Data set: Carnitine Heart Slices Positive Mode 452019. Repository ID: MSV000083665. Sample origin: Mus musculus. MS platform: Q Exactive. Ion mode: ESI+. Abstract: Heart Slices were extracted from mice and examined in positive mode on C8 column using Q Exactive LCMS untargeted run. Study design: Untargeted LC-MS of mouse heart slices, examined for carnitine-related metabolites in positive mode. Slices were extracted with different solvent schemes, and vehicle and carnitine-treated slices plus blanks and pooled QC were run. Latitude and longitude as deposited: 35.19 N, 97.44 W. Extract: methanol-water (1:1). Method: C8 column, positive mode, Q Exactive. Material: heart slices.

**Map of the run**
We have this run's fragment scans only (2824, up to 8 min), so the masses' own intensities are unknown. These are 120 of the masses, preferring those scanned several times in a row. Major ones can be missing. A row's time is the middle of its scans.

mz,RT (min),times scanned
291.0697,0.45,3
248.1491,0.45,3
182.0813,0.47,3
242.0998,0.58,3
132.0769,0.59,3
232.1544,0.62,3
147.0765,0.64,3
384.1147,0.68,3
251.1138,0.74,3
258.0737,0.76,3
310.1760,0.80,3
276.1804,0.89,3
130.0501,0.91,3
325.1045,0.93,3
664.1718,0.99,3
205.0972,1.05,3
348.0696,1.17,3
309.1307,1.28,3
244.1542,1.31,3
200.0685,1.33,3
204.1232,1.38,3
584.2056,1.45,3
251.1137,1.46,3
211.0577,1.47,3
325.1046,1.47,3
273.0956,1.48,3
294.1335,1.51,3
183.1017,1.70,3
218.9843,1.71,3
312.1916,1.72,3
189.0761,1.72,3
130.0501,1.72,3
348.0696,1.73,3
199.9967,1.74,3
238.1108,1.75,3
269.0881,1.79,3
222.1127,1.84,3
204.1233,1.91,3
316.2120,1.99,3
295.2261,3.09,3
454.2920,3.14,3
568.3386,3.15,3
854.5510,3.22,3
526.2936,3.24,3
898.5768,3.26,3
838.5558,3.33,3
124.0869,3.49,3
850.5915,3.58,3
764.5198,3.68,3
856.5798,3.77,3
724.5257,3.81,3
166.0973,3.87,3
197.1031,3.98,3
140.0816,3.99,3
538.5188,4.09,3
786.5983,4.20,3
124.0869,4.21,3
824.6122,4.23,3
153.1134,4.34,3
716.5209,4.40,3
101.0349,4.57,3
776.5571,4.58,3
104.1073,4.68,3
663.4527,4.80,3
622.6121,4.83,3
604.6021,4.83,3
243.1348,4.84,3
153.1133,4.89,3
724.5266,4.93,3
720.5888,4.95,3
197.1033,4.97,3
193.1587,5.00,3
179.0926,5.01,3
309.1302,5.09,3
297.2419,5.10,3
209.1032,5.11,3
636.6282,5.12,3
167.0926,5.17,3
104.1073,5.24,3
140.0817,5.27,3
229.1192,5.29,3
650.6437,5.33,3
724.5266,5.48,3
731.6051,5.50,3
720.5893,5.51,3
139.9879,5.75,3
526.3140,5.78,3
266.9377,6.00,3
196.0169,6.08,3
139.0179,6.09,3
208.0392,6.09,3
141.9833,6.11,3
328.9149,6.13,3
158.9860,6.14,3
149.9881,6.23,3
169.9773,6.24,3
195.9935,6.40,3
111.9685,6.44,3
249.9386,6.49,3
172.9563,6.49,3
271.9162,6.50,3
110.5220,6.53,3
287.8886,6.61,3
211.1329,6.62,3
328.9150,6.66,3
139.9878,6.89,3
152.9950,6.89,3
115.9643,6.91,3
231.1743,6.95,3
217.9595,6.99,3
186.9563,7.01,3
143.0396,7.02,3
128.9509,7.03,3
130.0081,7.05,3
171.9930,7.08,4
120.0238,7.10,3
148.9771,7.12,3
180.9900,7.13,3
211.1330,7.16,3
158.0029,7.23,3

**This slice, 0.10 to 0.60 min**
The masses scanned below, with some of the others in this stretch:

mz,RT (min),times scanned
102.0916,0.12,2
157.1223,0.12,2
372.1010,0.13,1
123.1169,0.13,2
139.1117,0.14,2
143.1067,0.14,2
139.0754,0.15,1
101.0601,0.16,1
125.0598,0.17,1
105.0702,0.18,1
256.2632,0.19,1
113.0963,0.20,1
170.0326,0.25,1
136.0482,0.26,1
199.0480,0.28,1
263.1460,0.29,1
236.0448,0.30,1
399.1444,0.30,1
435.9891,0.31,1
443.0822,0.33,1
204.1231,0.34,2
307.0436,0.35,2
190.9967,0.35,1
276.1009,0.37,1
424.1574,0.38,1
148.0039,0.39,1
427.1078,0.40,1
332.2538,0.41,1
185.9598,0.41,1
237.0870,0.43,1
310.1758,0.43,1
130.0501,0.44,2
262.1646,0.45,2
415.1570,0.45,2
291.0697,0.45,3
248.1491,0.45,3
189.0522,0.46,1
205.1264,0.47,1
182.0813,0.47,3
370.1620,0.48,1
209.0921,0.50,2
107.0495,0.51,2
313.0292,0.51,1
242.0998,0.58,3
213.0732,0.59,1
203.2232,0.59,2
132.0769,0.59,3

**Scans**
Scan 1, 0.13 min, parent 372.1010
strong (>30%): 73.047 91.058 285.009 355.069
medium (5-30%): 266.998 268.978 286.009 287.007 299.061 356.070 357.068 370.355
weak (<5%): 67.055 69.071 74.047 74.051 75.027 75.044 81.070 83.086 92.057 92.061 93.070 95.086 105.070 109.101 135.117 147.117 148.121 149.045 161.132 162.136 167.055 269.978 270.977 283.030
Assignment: Reads as siloxane background ion. This scan alone may not settle the call. Confidence 0.93.

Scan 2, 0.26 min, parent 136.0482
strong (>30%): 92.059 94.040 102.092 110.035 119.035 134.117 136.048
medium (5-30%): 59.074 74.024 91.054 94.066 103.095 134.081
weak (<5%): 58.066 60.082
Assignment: Mass differences fit CO2 to 92.059. Low-mass fragments fit 94.040 C4H4N3+, 74.024 C2H4NO2+. No formula scored well. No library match.

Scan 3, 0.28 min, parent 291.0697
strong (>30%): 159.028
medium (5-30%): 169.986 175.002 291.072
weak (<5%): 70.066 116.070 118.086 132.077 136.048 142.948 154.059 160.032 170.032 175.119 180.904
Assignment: [M+Na]+ of C10H12N4O5, probably Inosine, O=c1nc[nH]c2c1ncn2C1OC(CO)C(O)C1O. Confidence 0.74. Likely class: Purine nucleosides.
Structure candidates for C10H12N4O5 [M+Na]+, most likely first:
- Inosine, O=c1nc[nH]c2c1ncn2C1OC(CO)C(O)C1O, p=0.74
- Allopurinol riboside, OCC1OC(n2ncc3c(O)ncnc32)C(O)C1O, p=0.04
- other, p=0.22
Annotated peaks:
- 70.066 C4H8N+
- 159.028 C5H4N4NaO+ (loss of C5H8O4)
- 291.072 C10H12N4NaO5+ (precursor)

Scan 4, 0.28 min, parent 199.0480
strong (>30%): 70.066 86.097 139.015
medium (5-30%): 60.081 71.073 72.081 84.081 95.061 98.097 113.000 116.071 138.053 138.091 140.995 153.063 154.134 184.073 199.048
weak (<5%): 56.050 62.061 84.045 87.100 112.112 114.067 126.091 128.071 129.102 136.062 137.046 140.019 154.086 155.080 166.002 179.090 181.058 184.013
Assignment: Low-mass fragments fit 116.071 C5H10NO2+, 95.061 C5H7N2+, 60.081 C3H10N+. No formula scored well. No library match.

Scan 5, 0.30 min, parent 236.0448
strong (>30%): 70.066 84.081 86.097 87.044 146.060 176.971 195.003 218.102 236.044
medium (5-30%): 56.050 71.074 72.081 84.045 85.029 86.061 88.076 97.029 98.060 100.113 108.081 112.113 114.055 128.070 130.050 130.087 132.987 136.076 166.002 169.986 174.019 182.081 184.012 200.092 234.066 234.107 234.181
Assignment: Mass differences fit C3H9N to 176.971. Low-mass fragments fit 130.050 C5H8NO3+, 114.055 C5H8NO2+, 98.060 C5H8NO+, 97.029 C5H5O2+, 88.076 C4H10NO+, 87.044 C4H7O2+, 86.061 C4H8NO+, 85.029 C4H5O2+, 84.081 C5H10N+, 84.045 C4H6NO+, 72.081 C4H10N+, 70.066 C4H8N+, 56.050 C3H6N+. Commonly read as 84.081 (lysine or pipecolate immonium), 70.066 (proline immonium), though other structures fit. No formula scored well. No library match.

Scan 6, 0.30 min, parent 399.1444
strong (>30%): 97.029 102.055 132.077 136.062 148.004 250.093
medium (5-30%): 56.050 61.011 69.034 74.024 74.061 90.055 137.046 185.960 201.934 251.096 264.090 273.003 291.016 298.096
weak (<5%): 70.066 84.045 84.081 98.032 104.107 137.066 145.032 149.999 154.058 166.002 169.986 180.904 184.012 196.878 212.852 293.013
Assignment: [M]+ of C15H23N6O5S, probably S-adenosyl-L-methionine, C[S+](CCC(N)C(=O)O)CC1OC(n2cnc3c(N)ncnc32)C(O)C1O. Confidence 0.82. Likely class: 5'-deoxyribonucleosides.
Structure candidates for C15H23N6O5S [M]+, most likely first:
- S-adenosyl-L-methionine, C[S+](CCC(N)C(=O)O)CC1OC(n2cnc3c(N)ncnc32)C(O)C1O, p=0.82
- other, p=0.18
Annotated peaks:
- 56.050 C3H6N+
- 61.011 C2H5S+
- 69.034 C4H5O+
- 74.024 C2H4NO2+
- 74.061 C3H8NO+
- 90.055 C3H8NO2+
- 97.029 C5H5O2+
- 102.055 C4H8NO2+ from *CCC(N)C(=O)O
- 132.077 C4H10N3O2+
- 185.960 C4N3O4S+
- 250.093 C10H12N5O3+ from *CC1OC(n2cnc3c(N)ncnc32)C(O)C1O
- 273.003 C6H5N6O5S+ (loss of C9H18)
- 298.096 C11H16N5O3S+ (loss of C4H7NO2)

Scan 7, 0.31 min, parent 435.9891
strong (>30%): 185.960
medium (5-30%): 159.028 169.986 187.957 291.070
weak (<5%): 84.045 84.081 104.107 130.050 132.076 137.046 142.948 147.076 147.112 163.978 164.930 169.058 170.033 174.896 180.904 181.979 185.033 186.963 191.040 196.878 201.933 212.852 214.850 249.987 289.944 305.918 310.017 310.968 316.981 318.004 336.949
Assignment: Reads as inorganic or metal-containing ion. Confidence 0.80.

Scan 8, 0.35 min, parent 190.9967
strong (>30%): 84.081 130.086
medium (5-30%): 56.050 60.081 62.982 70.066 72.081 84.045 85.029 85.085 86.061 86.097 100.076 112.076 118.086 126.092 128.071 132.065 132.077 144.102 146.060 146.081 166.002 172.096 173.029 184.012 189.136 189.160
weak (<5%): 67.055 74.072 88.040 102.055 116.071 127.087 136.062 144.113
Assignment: No formula scored well. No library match.

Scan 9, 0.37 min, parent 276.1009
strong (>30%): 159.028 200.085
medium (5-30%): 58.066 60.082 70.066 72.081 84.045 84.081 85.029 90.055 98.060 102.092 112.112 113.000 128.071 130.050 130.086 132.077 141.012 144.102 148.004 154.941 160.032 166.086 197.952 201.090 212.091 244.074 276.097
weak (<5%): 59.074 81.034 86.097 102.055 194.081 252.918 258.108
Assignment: Candidate ion formulas, none certain: C10H18N3O4S+, score 0.64. Top candidate: [M+H]+ of C10H17N3O4S. Under C10H18N3O4S+: assigned product ions: 244.074 C9H14N3O3S+, 212.091 C10H14NO4+, 200.085 C8H14N3OS+, 166.086 C9H12NO2+, 144.102 C7H14NO2+, 141.012 C5H5N2OS+, 132.077 C4H10N3O2+, 130.086 C6H12NO2+, 130.050 C5H8NO3+, 128.071 C6H10NO2+, 112.112 C7H14N+, 102.092 C5H12NO+, 102.055 C4H8NO2+, 98.060 C5H8NO+, 90.055 C3H8NO2+, 86.097 C5H12N+, 85.029 C4H5O2+, 84.081 C5H10N+, 84.045 C4H6NO+, 81.034 C5H5O+, 72.081 C4H10N+, 70.066 C4H8N+, 60.082 C3H10N+, 58.066 C3H8N+. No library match.

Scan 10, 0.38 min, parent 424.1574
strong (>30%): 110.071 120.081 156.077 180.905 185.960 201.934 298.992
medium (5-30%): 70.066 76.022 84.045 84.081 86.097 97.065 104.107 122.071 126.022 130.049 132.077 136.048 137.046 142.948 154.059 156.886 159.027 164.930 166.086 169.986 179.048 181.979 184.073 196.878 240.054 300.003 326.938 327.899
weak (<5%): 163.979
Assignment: Low-mass fragments fit 156.077 C6H10N3O2+, 137.046 C5H5N4O+, 130.049 C5H8NO3+, 122.071 C6H8N3+, 120.081 C8H10N+, 110.071 C5H8N3+, 104.107 C5H14NO+, 97.065 C6H9O+, 86.097 C5H12N+, 84.081 C5H10N+, 84.045 C4H6NO+, 70.066 C4H8N+. Commonly read as 120.081 (phenylalanine immonium), 110.071 (histidine immonium), 104.107 (choline), though other structures fit. No formula scored well. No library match.

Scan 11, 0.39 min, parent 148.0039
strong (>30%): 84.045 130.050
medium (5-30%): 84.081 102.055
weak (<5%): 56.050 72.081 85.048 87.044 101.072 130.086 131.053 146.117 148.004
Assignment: Ion formula probably C2H7NNaO3S+. The call may need more than this one scan. Much of the strong signal is not assigned to this ion.

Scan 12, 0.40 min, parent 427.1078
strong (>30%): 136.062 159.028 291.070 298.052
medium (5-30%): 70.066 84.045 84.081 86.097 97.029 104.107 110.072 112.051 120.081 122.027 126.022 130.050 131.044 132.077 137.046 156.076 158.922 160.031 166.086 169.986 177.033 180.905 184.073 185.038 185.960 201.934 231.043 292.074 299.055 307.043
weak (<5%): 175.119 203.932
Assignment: Low-mass fragments fit 156.076 C6H10N3O2+, 130.050 C5H8NO3+, 120.081 C8H10N+, 112.051 C4H6N3O+, 110.072 C5H8N3+, 104.107 C5H14NO+, 97.029 C5H5O2+, 86.097 C5H12N+, 84.081 C5H10N+, 84.045 C4H6NO+, 70.066 C4H8N+. Commonly read as 120.081 (phenylalanine immonium), though other structures fit. No formula scored well. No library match.

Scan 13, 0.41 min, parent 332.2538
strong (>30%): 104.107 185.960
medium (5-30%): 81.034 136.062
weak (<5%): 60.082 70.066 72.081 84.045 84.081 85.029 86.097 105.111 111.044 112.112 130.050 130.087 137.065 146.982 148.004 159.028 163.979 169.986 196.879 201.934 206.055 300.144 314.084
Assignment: Low-mass fragments fit 104.107 C5H14NO+, 81.034 C5H5O+. Commonly read as 104.107 (choline), though other structures fit. No formula scored well. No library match.

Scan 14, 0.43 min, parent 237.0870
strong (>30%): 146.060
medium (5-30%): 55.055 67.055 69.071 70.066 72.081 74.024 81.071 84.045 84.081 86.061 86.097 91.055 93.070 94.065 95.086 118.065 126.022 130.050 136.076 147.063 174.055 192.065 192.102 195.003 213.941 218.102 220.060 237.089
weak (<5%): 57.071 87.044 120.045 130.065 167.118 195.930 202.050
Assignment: [M+H]+ of C11H12N2O4, probably Formylkynurenine, NC(CC(=O)c1ccccc1NC=O)C(=O)O. Confidence 0.78. Likely class: Organooxygen compounds.
Structure candidates for C11H12N2O4 [M+H]+, most likely first:
- Formylkynurenine, NC(CC(=O)c1ccccc1NC=O)C(=O)O, p=0.78
- 4-(2-aminophenyl)-2-formamido-4-oxobutanoic acid, Nc1ccccc1C(=O)CC(NC=O)C(=O)O, p=0.08
- other, p=0.14
Annotated peaks:
- 55.055 C4H7+ (loss of C7H6N2O4)
- 57.071 C4H9+ (loss of C7H4N2O4)
- 67.055 C5H7+ (loss of C6H6N2O4)
- 69.071 C5H9+ (loss of C6H4N2O4)
- 70.066 C4H8N+ (loss of C7H5NO4)
- 74.024 C2H4NO2+ (loss of C9H9NO2)
- 81.071 C6H9+ (loss of C5H4N2O4)
- 84.045 C4H6NO+ (loss of C7H7NO3)
- 84.081 C5H10N+ (loss of C6H3NO4)
- 86.061 C4H8NO+ (loss of C7H5NO3)
- 87.044 C4H7O2+ (loss of C7H6N2O2)
- 91.055 C7H7+ (loss of C4H6N2O4)
- 93.070 C7H9+ (loss of C4H4N2O4)
- 94.065 C6H8N+ (loss of C5H5NO4)
- 95.086 C7H11+ (loss of C4H2N2O4)
- 118.065 C8H8N+ (loss of C3H5NO4)
- 120.045 C7H6NO+ from *c1ccccc1NC=O
- 130.050 C5H8NO3+ (loss of C6H5NO)
- 130.065 C9H8N+ (loss of C2H5NO4)
- 136.076 C8H10NO+ (loss of C3H3NO3)
- 146.060 C9H8NO+ (loss of C2H5NO3)
- 174.055 C10H8NO2+ (loss of CH5NO2)
- 192.065 C10H10NO3+ (loss of CH3NO)
- 202.050 C11H8NO3+ (loss of H2O + NH3)
- 220.060 C11H10NO4+ (loss of NH3)
- 237.089 C11H13N2O4+ (precursor)

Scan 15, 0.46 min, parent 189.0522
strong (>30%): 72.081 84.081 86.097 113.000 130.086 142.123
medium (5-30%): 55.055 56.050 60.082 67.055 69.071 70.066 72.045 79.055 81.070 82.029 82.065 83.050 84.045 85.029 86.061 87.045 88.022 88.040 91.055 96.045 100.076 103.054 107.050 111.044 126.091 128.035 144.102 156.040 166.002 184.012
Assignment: Low-mass fragments fit 128.035 C5H6NO3+, 111.044 C6H7O2+, 107.050 C7H7O+, 103.054 C8H7+, 91.055 C7H7+, 88.040 C3H6NO2+, 87.045 C4H7O2+, 86.061 C4H8NO+, 85.029 C4H5O2+, 84.045 C4H6NO+, 83.050 C5H7O+, 82.065 C5H8N+, 82.029 C4H4NO+, 81.070 C6H9+, 79.055 C6H7+, 72.045 C3H6NO+, 69.071 C5H9+, 67.055 C5H7+, 56.050 C3H6N+, 55.055 C4H7+. Commonly read as 85.029 (the acylcarnitine marker), though other structures fit. No formula scored well. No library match.

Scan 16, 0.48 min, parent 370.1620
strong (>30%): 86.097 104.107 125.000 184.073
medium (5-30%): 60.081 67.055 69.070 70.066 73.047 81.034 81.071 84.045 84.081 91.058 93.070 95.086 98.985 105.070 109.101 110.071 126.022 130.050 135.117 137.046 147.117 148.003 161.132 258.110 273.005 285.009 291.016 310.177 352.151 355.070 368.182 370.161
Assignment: A weak lead: LPC 6:1;O, C14H28NO8P, [M+H]+. Confidence 0.67.
Annotated peaks:
- 60.081 C3H10N+
- 67.055 C5H7+
- 69.070 C5H9+
- 70.066 C4H8N+
- 81.034 C5H5O+
- 81.071 C6H9+
- 84.045 C4H6NO+
- 84.081 C5H10N+
- 86.097 C5H12N+
- 93.070 C7H9+
- 95.086 C7H11+
- 98.985 H4O4P+
- 104.107 C5H14NO+
- 105.070 C8H9+
- 109.101 C8H13+
- 125.000 C2H6O4P+
- 130.050 C5H8NO3+
- 135.117 C10H15+
- 147.117 C11H15+
- 161.132 C12H17+
- 258.110 C8H21NO6P+ (loss of C6H8O2)
- 370.161 C14H29NO8P+ (precursor)

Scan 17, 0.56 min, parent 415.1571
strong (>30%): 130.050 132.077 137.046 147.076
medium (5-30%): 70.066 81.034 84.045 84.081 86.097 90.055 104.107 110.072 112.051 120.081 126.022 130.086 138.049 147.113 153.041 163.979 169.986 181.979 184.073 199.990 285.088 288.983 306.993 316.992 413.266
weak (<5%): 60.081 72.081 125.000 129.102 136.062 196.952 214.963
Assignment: Low-mass fragments fit 147.113 C6H15N2O2+, 147.076 C5H11N2O3+, 130.050 C5H8NO3+, 120.081 C8H10N+, 112.051 C4H6N3O+, 110.072 C5H8N3+, 104.107 C5H14NO+, 90.055 C3H8NO2+, 86.097 C5H12N+, 84.081 C5H10N+, 84.045 C4H6NO+, 81.034 C5H5O+, 70.066 C4H8N+. Commonly read as 104.107 (choline), 84.081 (lysine or pipecolate immonium), 84.045 (glutamate or glutamine fragment), though other structures fit. No formula scored well. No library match.

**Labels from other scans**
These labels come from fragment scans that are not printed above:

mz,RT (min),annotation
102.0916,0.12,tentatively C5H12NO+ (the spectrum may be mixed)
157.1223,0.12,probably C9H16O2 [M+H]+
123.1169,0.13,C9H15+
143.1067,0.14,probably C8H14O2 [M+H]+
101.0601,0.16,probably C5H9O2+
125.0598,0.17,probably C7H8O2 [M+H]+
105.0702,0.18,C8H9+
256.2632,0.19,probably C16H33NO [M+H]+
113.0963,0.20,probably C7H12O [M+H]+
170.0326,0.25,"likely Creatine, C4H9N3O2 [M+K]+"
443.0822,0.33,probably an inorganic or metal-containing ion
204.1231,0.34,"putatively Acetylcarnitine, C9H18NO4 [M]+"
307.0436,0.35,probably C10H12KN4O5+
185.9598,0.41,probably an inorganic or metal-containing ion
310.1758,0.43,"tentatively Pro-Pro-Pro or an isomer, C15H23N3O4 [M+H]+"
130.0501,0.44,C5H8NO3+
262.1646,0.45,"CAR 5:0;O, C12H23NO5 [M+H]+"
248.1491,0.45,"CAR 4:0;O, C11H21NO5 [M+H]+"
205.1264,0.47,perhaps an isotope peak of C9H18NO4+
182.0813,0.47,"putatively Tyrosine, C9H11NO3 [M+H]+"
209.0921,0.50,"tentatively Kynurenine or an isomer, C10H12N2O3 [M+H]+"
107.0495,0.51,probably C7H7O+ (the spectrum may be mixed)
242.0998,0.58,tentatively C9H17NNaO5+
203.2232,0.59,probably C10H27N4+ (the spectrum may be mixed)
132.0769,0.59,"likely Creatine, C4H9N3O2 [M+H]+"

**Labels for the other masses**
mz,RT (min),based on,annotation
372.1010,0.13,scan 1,probably a siloxane background ion
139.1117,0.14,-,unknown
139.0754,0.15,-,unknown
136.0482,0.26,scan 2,unknown
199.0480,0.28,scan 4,unknown
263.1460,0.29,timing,probably [2M+H]+ of the molecule that gives 170.0326 (likely Creatine)
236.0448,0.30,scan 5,unknown
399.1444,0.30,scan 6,"likely S-adenosyl-L-methionine, C15H23N6O5S [M]+"
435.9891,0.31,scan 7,probably an inorganic or metal-containing ion
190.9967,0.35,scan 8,unknown
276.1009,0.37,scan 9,unknown
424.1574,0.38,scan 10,unknown
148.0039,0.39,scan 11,tentatively C2H7NNaO3S+ (the spectrum may be mixed)
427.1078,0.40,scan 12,unknown
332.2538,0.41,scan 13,unknown
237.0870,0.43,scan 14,"likely Formylkynurenine, C11H12N2O4 [M+H]+"
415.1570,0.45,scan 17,unknown
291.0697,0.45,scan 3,"likely Inosine, C10H12N4O5 [M+Na]+"
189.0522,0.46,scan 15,unknown
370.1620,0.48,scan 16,"tentatively LPC 6:1;O, C14H28NO8P [M+H]+"
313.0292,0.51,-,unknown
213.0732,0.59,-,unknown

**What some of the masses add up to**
- At 0.25 min, 2 masses probably come from one molecule, likely Creatine (C4H9N3O2): 170.0326 [M+K]+ and 263.1460 [2M+H]+.